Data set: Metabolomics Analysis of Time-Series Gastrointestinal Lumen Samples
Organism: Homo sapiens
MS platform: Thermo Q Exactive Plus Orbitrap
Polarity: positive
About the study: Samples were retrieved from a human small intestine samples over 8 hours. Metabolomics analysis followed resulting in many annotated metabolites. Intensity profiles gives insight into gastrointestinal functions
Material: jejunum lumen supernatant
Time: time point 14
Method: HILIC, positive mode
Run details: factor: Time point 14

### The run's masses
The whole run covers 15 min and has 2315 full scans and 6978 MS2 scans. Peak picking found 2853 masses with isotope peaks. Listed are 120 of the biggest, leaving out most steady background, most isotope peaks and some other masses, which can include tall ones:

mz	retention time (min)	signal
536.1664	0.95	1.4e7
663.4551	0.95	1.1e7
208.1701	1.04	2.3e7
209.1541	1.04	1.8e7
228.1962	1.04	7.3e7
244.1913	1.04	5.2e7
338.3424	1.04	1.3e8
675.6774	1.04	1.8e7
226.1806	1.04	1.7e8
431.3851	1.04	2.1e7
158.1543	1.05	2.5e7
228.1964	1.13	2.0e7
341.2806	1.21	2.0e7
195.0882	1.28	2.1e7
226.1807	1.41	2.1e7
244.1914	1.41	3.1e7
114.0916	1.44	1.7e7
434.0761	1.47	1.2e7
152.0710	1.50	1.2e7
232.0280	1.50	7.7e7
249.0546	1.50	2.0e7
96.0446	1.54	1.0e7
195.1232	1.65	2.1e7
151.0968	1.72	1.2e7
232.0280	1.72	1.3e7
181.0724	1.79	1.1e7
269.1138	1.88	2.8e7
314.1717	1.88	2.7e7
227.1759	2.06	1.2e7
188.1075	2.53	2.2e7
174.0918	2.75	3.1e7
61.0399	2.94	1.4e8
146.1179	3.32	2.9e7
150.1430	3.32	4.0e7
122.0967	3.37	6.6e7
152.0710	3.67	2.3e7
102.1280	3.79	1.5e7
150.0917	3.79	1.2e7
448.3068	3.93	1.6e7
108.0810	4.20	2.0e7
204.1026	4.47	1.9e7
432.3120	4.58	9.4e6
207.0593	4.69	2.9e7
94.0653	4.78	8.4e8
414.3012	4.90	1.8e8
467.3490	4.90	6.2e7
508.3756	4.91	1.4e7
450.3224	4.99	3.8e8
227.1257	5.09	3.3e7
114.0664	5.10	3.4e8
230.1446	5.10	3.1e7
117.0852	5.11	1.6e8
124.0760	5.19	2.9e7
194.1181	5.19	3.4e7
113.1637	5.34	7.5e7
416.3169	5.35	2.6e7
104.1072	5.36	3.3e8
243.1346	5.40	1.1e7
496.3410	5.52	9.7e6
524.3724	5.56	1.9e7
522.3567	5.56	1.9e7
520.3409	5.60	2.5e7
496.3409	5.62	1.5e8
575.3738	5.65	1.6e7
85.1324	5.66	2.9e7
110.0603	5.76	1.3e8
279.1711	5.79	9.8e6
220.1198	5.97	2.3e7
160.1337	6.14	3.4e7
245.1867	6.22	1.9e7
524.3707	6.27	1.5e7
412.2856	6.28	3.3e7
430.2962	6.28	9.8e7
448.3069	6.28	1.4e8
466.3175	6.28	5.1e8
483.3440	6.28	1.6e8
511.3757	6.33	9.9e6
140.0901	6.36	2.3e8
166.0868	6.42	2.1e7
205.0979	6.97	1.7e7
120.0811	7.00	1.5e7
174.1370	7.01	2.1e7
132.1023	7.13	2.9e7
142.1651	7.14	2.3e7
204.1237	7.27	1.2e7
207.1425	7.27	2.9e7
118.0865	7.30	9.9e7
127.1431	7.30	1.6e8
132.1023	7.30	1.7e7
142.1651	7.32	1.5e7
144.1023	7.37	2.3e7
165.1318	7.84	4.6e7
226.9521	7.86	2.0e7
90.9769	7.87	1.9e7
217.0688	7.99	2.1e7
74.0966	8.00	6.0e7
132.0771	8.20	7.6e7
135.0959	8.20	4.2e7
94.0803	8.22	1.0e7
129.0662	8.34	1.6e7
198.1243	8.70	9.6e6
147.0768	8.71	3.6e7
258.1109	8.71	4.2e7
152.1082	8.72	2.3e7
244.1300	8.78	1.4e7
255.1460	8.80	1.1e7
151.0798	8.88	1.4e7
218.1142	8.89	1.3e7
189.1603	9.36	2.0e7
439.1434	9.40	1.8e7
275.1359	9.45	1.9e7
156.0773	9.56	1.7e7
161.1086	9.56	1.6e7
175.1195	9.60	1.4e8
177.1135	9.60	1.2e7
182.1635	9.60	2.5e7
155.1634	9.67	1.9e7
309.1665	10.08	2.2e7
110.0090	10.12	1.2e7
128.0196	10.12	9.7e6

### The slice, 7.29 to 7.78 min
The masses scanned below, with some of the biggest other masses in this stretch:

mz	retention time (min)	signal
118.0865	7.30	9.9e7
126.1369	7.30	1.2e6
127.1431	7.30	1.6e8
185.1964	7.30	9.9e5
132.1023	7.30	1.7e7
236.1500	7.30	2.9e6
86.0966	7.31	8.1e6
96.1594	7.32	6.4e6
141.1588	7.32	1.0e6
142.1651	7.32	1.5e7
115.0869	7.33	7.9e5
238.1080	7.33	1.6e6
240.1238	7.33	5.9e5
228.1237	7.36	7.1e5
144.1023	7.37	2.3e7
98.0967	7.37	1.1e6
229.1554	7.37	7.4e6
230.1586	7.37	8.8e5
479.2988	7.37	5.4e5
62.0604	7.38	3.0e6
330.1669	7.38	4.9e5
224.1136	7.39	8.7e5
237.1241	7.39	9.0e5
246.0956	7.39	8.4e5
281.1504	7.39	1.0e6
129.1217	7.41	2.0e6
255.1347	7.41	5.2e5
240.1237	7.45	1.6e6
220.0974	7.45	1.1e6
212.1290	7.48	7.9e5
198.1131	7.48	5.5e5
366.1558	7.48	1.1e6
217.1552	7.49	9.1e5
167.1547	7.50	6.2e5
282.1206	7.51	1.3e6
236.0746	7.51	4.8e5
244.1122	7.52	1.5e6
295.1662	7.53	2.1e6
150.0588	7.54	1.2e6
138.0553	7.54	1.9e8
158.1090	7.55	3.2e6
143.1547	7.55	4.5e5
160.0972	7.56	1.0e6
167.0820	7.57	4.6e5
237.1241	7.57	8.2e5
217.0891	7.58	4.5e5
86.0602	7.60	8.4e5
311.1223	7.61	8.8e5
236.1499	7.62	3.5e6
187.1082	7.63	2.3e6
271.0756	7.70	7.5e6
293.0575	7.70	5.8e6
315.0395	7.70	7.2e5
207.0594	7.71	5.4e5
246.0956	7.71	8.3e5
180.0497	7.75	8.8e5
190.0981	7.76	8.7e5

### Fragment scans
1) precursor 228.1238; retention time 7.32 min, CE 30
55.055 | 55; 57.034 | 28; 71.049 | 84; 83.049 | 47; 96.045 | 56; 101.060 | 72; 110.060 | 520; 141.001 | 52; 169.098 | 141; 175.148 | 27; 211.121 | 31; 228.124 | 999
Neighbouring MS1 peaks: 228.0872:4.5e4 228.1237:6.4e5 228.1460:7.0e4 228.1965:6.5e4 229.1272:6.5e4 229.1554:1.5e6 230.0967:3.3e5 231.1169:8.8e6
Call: Ion formula C11H18NO4+; adduct and structure open.
Annotated peaks: 55.055 = C4H7+; 57.034 = C3H5O+; 71.049 = C4H7O+; 83.049 = C5H7O+; 96.045 = C5H6NO+; 101.060 = C5H9O2+; 110.060 = C6H8NO+; 228.124 = precursor

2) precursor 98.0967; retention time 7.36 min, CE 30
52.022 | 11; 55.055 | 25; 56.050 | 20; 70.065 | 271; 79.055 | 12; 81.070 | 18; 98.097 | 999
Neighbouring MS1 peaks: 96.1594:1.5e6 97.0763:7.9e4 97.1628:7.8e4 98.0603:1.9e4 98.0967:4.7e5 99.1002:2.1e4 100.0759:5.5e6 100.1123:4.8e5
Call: Ion formula C6H12N+; adduct and structure open.
Annotated peaks: 55.055 = C4H7+ (loss of C2H5N); 56.050 = C3H6N+ (loss of C3H6); 70.065 = C4H8N+ (loss of C2H4); 81.070 = C6H9+ (loss of NH3); 98.097 = precursor

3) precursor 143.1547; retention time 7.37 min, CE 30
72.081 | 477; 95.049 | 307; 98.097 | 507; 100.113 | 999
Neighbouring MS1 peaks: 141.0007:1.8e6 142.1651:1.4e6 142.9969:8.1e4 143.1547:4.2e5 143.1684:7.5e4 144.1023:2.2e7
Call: Ion formula C8H19N2+; adduct and structure open.
Annotated peaks: 72.081 = C4H10N+ (loss of C4H9N); 98.097 = C6H12N+ (loss of C2H7N); 100.113 = C6H14N+ (loss of C2H5N)

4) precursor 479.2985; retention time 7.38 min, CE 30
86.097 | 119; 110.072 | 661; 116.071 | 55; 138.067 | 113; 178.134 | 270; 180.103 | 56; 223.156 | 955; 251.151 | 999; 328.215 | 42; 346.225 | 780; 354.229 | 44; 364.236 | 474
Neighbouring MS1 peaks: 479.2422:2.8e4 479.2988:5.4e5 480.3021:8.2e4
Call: Likely formula C23H38N6O5 ([M+H]+, ion C23H39N6O5+). Likely class: Polypeptides.
Annotated peaks: 86.097 = C5H12N+; 110.072 = C5H8N3+; 116.071 = C5H10NO2+; 138.067 = C6H8N3O+; 178.134 = C10H16N3+; 180.103 = C10H14NO2+; 223.156 = C11H19N4O+; 251.151 = C12H19N4O2+; 346.225 = C18H28N5O2+; 364.236 = C18H30N5O3+
Possible structures for C23H38N6O5 [M+H]+ (probability): CC(C)CC(NC(=O)C(N)Cc1cnc[nH]1)C(=O)NC(CC(C)C)C(=O)N1CCCC1C(=O)O (in silico) (0.08); CC(C)CC(N)C(=O)NC(Cc1cnc[nH]1)C(=O)NC(CC(C)C)C(=O)N1CCCC1C(=O)O (in silico) (0.05); other (0.87)

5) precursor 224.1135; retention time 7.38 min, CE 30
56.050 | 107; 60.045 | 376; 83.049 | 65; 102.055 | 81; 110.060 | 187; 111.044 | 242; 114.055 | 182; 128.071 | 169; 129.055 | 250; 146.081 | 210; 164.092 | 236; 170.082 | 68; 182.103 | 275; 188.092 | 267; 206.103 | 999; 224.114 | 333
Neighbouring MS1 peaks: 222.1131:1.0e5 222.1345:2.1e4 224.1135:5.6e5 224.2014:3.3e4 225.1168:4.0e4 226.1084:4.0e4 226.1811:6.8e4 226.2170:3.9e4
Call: Likely formula C8H17NO6 ([M+H]+, ion C8H18NO6+). Likely class: Organooxygen compounds.
Annotated peaks: 56.050 = C3H6N+; 60.045 = C2H6NO+; 83.049 = C5H7O+; 102.055 = C4H8NO2+; 110.060 = C6H8NO+; 111.044 = C6H7O2+; 114.055 = C5H8NO2+; 128.071 = C6H10NO2+; 129.055 = C6H9O3+; 146.081 = C6H12NO3+ (loss of C2H6O3); 164.092 = C6H14NO4+ (loss of C2H4O2); 170.082 = C8H12NO3+ (loss of 3 H2O); 182.103 = C6H16NO5+ (loss of C2H2O); 188.092 = C8H14NO4+ (loss of 2 H2O); 206.103 = C8H16NO5+ (loss of H2O); 224.114 = precursor
Possible structures for C8H17NO6 [M+H]+ (probability): N-(1,3,4,5,6-pentahydroxyhexan-2-yl)acetamide, CC(=O)NC(CO)C(O)C(O)C(O)CO (0.45); N-[(2S,3R,4R,5R)-2,3,4,5,6-pentahydroxyhexyl]acetamide, CC(=O)NCC(O)C(O)C(O)C(O)CO (0.10); CC(=O)NC(CO)C(O)C(CO)OCO (0.04); other (0.41)

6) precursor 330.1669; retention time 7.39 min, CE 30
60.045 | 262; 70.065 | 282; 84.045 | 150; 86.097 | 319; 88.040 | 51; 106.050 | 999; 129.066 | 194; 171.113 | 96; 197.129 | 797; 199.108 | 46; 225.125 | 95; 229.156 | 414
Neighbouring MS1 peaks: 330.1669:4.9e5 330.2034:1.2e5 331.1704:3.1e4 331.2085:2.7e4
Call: Ion formula C14H24N3O6+; adduct and structure open. Likely class: Carboxylic acids and derivatives.
Annotated peaks: 60.045 = C2H6NO+; 70.065 = C4H8N+; 84.045 = C4H6NO+; 86.097 = C5H12N+; 88.040 = C3H6NO2+; 106.050 = C3H8NO3+; 129.066 = C5H9N2O2+; 171.113 = C8H15N2O2+; 197.129 = C10H17N2O2+; 199.108 = C9H15N2O3+; 225.125 = C11H17N2O3+; 229.156 = C11H21N2O3+
Possible structures (probability): Glu-Leu-Ser, CC(C)CC(NC(=O)C(N)CCC(=O)O)C(=O)NC(CO)C(=O)O as [M+H-H2O]+ (0.12); CC(C)CC(NC(=O)C1CCC(=O)N1)C(=O)NC(CO)C(=O)O as [M+H]+ (in silico) (0.07); Glu-Ile-Ser, CCC(C)C(NC(=O)C(N)CCC(=O)O)C(=O)NC(CO)C(=O)O as [M+H-H2O]+ (0.04); other (0.77)

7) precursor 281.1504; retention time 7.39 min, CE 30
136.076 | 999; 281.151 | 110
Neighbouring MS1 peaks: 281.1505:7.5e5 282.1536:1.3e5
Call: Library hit: Tyrosyl-Valine; C14H20N2O4; [M+H]+; c1(O)ccc(CC(N)C(=O)NC(C(=O)O)C(C)C)cc1.
Annotated peaks: 136.076 = C8H10NO+ tyrosine immonium; 281.151 = precursor

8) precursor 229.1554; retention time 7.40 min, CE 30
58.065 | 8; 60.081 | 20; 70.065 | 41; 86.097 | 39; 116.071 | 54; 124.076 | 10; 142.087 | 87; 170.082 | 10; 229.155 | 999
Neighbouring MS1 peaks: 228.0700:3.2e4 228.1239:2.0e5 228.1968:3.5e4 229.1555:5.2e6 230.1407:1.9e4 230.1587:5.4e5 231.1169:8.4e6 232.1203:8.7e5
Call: Ion formula C11H21N2O3+; adduct and structure open.
Annotated peaks: 58.065 = C3H8N+; 60.081 = C3H10N+; 70.065 = C4H8N+; 86.097 = C5H12N+; 116.071 = C5H10NO2+; 124.076 = C7H10NO+; 142.087 = C7H12NO2+ (loss of C4H9NO); 170.082 = C8H12NO3+ (loss of C3H9N); 229.155 = precursor

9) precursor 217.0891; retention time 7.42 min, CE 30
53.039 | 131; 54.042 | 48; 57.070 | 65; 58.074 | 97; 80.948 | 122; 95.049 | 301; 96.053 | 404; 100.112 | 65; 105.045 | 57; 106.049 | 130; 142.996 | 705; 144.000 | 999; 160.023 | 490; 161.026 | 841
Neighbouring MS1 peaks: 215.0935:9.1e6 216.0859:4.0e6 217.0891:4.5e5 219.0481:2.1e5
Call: Neutral losses: C4H8 to 161.026. Low-mass fragments fit 95.049 C6H7O+, 57.070 C4H9+, 53.039 C4H5+. No formula scored well. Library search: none.

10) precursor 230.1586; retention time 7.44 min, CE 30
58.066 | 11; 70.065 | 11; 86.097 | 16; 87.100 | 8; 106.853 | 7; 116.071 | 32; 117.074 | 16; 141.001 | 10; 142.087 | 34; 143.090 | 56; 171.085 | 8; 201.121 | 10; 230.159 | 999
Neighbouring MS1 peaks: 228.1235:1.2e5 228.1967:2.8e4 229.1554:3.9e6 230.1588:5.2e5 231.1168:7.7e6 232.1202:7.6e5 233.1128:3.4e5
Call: Ion formula C11H21N2O3+; adduct and structure open. The selected precursor is its M+1 isotope peak.

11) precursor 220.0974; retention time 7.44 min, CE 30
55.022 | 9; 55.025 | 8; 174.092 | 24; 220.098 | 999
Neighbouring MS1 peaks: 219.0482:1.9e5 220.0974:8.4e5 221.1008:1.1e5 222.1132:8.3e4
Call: Ion formula C12H14NO3+; adduct and structure open.
Annotated peaks: 174.092 = C11H12NO+ (loss of CH2O2); 220.098 = precursor

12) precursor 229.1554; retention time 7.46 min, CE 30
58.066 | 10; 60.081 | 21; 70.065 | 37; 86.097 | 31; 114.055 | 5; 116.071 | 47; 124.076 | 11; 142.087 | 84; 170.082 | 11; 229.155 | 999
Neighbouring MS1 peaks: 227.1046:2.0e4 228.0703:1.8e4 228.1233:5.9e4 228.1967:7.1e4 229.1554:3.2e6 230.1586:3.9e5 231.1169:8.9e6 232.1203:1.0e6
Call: [M]+ of C11H21N2O3; best candidate, uncertain: Tmap, CC(C(=O)N1CCCC1C(=O)[O-])[N+](C)(C)C. Likely class: Carboxylic acids and derivatives.
Annotated peaks: 58.066 = C3H8N+; 60.081 = C3H10N+; 70.065 = C4H8N+; 86.097 = C5H12N+; 114.055 = C5H8NO2+; 116.071 = C5H10NO2+; 124.076 = C7H10NO+; 142.087 = C7H12NO2+ (loss of C4H9NO); 170.082 = C8H12NO3+ (loss of C3H9N); 229.155 = precursor
Possible structures for C11H20N2O3 [M]+ (probability): Tmap, CC(C(=O)N1CCCC1C(=O)[O-])[N+](C)(C)C (0.68); other (0.32)

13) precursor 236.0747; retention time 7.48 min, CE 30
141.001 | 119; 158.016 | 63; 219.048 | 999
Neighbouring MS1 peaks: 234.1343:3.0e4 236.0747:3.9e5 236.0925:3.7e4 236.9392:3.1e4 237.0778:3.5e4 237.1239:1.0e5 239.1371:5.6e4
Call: Ion formula probably C12H14NO2S+.
Annotated peaks: 141.001 = C6H5O2S+ (loss of C6H9N); 219.048 = C12H11O2S+ (loss of NH3)

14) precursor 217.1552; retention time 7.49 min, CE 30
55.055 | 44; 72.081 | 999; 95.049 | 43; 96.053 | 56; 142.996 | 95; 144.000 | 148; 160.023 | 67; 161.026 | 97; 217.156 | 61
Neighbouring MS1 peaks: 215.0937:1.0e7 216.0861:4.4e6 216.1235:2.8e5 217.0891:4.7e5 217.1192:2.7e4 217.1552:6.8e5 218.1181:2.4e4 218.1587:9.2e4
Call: Likely formula C10H20N2O3 ([M+H]+, ion C10H21N2O3+).
Annotated peaks: 55.055 = C4H7+; 72.081 = C4H10N+; 95.049 = C6H7O+; 217.156 = precursor
Possible structures for C10H20N2O3 [M+H]+ (probability): Valylvaline, CC(C)C(N)C(=O)NC(C(=O)O)C(C)C (0.15); other (0.85)

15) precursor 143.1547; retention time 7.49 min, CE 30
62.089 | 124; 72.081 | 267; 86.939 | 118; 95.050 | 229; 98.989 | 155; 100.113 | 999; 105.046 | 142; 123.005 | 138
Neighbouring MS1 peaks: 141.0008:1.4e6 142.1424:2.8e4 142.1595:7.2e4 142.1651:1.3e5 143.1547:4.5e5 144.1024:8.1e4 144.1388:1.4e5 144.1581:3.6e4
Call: Ion formula C8H19N2+; adduct and structure open. A better scan would help confirm this.
Annotated peaks: 72.081 = C4H10N+ (loss of C4H9N); 100.113 = C6H14N+ (loss of C2H5N)

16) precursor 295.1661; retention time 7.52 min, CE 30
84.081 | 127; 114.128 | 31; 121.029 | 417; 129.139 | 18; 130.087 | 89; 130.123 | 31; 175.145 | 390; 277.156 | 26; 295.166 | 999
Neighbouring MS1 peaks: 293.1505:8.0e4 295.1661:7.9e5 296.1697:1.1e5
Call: Likely formula C15H22N2O4 ([M+H]+, ion C15H23N2O4+).
Annotated peaks: 84.081 = C5H10N+; 114.128 = C7H16N+; 121.029 = C7H5O2+; 129.139 = C7H17N2+; 130.087 = C6H12NO2+; 130.123 = C7H16NO+; 175.145 = C8H19N2O2+; 295.166 = precursor

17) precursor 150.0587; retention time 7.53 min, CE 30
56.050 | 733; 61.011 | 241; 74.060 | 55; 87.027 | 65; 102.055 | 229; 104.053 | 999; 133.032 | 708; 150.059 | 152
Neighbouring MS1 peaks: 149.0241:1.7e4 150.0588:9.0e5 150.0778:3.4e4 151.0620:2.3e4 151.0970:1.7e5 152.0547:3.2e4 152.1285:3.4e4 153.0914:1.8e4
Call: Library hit: Methionine; C5H11NO2S; [M+H]+; OC(=O)C(N)CCSC.
Annotated peaks: 56.050 = C3H6N+ (loss of C2H6O2S); 61.011 = C2H5S+ (loss of C3H7NO2); 74.060 = C3H8NO+ (loss of C2H4OS); 87.027 = C4H7S+ (loss of CH5NO2); 102.055 = C4H8NO2+ (loss of CH4S); 104.053 = C4H10NS+ (loss of CH2O2); 133.032 = C5H9O2S+ (loss of NH3); 150.059 = precursor

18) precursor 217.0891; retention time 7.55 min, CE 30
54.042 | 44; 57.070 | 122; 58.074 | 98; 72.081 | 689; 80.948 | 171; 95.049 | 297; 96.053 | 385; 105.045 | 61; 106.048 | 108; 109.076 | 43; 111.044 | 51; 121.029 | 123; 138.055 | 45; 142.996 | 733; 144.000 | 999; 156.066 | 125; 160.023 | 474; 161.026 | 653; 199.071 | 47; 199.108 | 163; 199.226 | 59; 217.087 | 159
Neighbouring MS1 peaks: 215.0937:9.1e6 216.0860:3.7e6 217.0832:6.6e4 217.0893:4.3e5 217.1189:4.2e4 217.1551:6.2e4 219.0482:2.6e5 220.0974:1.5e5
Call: Neutral losses: C4H8 to 161.026. Low-mass fragments fit 111.044 C6H7O2+, 95.049 C6H7O+, 57.070 C4H9+. No formula scored well. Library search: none.

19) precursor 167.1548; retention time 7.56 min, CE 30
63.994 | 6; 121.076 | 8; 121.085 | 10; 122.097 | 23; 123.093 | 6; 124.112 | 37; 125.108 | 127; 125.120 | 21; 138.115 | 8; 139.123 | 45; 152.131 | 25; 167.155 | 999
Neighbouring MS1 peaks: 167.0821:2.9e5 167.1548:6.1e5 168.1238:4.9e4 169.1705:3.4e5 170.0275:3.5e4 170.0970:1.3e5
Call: Ion formula C10H19N2+; adduct and structure open.
Annotated peaks: 122.097 = C8H12N+ (loss of C2H7N); 123.093 = C7H11N2+ (loss of C3H8); 124.112 = C8H14N+ (loss of C2H5N); 125.108 = C7H13N2+ (loss of C3H6); 139.123 = C8H15N2+ (loss of C2H4); 167.155 = precursor

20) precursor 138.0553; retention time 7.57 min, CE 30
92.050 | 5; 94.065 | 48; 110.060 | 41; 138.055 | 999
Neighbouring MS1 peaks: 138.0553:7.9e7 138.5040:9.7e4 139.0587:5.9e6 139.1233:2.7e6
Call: Ion formula C7H8NO2+; adduct and structure open. Likely class: Pyridines and derivatives.
Annotated peaks: 92.050 = C6H6N+ (loss of CH2O2); 94.065 = C6H8N+ (loss of CO2); 110.060 = C6H8NO+ (loss of CO); 138.055 = precursor

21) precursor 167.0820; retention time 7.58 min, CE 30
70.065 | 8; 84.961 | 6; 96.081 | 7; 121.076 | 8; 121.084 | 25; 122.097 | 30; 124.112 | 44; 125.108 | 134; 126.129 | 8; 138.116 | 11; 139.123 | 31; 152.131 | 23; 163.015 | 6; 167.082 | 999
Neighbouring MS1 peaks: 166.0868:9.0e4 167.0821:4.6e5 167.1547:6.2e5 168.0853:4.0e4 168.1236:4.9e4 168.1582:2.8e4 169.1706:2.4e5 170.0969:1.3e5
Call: Ion formula probably C8H11N2O2+. The call may need more than this one scan. The spectrum may be mixed.

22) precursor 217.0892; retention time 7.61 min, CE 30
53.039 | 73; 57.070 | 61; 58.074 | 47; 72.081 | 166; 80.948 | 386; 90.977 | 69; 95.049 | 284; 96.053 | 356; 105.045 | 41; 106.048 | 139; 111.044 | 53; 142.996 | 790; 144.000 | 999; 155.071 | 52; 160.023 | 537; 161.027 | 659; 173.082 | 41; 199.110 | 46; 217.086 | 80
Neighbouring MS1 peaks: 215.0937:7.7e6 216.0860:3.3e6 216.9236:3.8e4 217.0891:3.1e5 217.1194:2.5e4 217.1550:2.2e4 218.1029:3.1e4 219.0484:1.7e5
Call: Neutral losses: C4H8 to 161.027. Low-mass fragments fit 155.071 C8H11O3+, 111.044 C6H7O2+, 95.049 C6H7O+, 57.070 C4H9+, 53.039 C4H5+. No formula scored well. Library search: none.

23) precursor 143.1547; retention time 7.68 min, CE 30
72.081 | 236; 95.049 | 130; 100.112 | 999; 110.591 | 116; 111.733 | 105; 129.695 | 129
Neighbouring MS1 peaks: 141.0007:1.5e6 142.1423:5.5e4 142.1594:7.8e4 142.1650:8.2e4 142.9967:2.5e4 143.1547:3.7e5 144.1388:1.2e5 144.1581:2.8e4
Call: Ion formula C8H19N2+; adduct and structure open.
Annotated peaks: 72.081 = C4H10N+ (loss of C4H9N); 100.112 = C6H14N+ (loss of C2H5N)

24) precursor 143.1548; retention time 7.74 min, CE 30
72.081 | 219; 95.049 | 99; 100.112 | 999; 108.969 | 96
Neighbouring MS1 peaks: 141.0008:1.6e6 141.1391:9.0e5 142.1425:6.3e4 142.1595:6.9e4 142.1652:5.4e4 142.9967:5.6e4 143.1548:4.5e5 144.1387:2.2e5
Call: Ion formula C8H19N2+; adduct and structure open.
Annotated peaks: 72.081 = C4H10N+ (loss of C4H9N); 100.112 = C6H14N+ (loss of C2H5N)

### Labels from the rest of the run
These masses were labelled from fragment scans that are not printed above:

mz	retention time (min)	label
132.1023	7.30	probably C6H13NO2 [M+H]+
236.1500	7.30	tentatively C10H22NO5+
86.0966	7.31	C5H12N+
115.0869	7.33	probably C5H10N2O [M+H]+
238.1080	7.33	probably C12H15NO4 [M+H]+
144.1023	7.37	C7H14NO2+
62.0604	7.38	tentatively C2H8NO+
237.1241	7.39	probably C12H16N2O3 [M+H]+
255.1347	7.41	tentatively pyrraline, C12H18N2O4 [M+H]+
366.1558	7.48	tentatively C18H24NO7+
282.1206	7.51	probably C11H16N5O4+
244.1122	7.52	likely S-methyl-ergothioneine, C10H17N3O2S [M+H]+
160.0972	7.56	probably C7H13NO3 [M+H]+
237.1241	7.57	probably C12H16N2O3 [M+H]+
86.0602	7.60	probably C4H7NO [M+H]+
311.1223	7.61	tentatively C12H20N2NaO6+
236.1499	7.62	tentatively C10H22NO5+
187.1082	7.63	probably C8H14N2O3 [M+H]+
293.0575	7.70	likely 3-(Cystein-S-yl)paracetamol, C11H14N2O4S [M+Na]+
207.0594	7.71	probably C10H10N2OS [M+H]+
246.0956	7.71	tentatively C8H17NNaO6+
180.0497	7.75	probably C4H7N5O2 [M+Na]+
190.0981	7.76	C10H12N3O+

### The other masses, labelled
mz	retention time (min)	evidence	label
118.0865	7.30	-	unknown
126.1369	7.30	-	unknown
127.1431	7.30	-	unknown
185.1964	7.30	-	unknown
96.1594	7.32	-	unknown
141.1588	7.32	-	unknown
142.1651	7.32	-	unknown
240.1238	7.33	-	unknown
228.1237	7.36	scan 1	C11H18NO4+
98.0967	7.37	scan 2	C6H12N+
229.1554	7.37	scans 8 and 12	tentatively Tmap, C11H21N2O3 [M]+
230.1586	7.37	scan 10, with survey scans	probably an isotope peak of 229.1554
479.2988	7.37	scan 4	probably C23H38N6O5 [M+H]+
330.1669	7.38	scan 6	C14H24N3O6+
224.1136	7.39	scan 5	probably C8H17NO6 [M+H]+
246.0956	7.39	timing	probably [M+Na]+ of the molecule that gives 224.1136 (C8H17NO6)
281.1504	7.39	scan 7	putatively Tyrosyl-Valine, C14H20N2O4 [M+H]+
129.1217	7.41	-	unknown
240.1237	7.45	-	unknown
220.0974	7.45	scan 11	C12H14NO3+
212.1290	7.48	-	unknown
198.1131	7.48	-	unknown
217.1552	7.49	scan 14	probably C10H20N2O3 [M+H]+
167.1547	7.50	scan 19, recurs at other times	C10H19N2+ (perhaps background, or a peak's tail)
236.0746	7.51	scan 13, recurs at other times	tentatively C12H14NO2S+ (perhaps background, or a peak's tail)
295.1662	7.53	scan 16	probably C15H22N2O4 [M+H]+
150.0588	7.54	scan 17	putatively Methionine, C5H11NO2S [M+H]+
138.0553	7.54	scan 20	C7H8NO2+
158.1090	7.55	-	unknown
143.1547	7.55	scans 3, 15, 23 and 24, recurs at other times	C8H19N2+ (perhaps background, or a peak's tail)
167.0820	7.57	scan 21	tentatively C8H11N2O2+ (the spectrum may be mixed)
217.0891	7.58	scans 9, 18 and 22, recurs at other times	unknown (perhaps background, or a peak's tail)
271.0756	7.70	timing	probably [M+H]+ of the molecule that gives 293.0575 (likely 3-(Cystein-S-yl)paracetamol)
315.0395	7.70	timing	probably [M+2Na-H]+ of the molecule that gives 293.0575 (likely 3-(Cystein-S-yl)paracetamol)

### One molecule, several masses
- At 7.39 min, 2 masses probably come from one molecule, C8H17NO6: 224.1136 [M+H]+ and 246.0956 [M+Na]+.
- At 7.70 min, 3 masses probably come from one molecule, likely 3-(Cystein-S-yl)paracetamol (C11H14N2O4S): 293.0575 [M+Na]+, 271.0756 [M+H]+ and 315.0395 [M+2Na-H]+.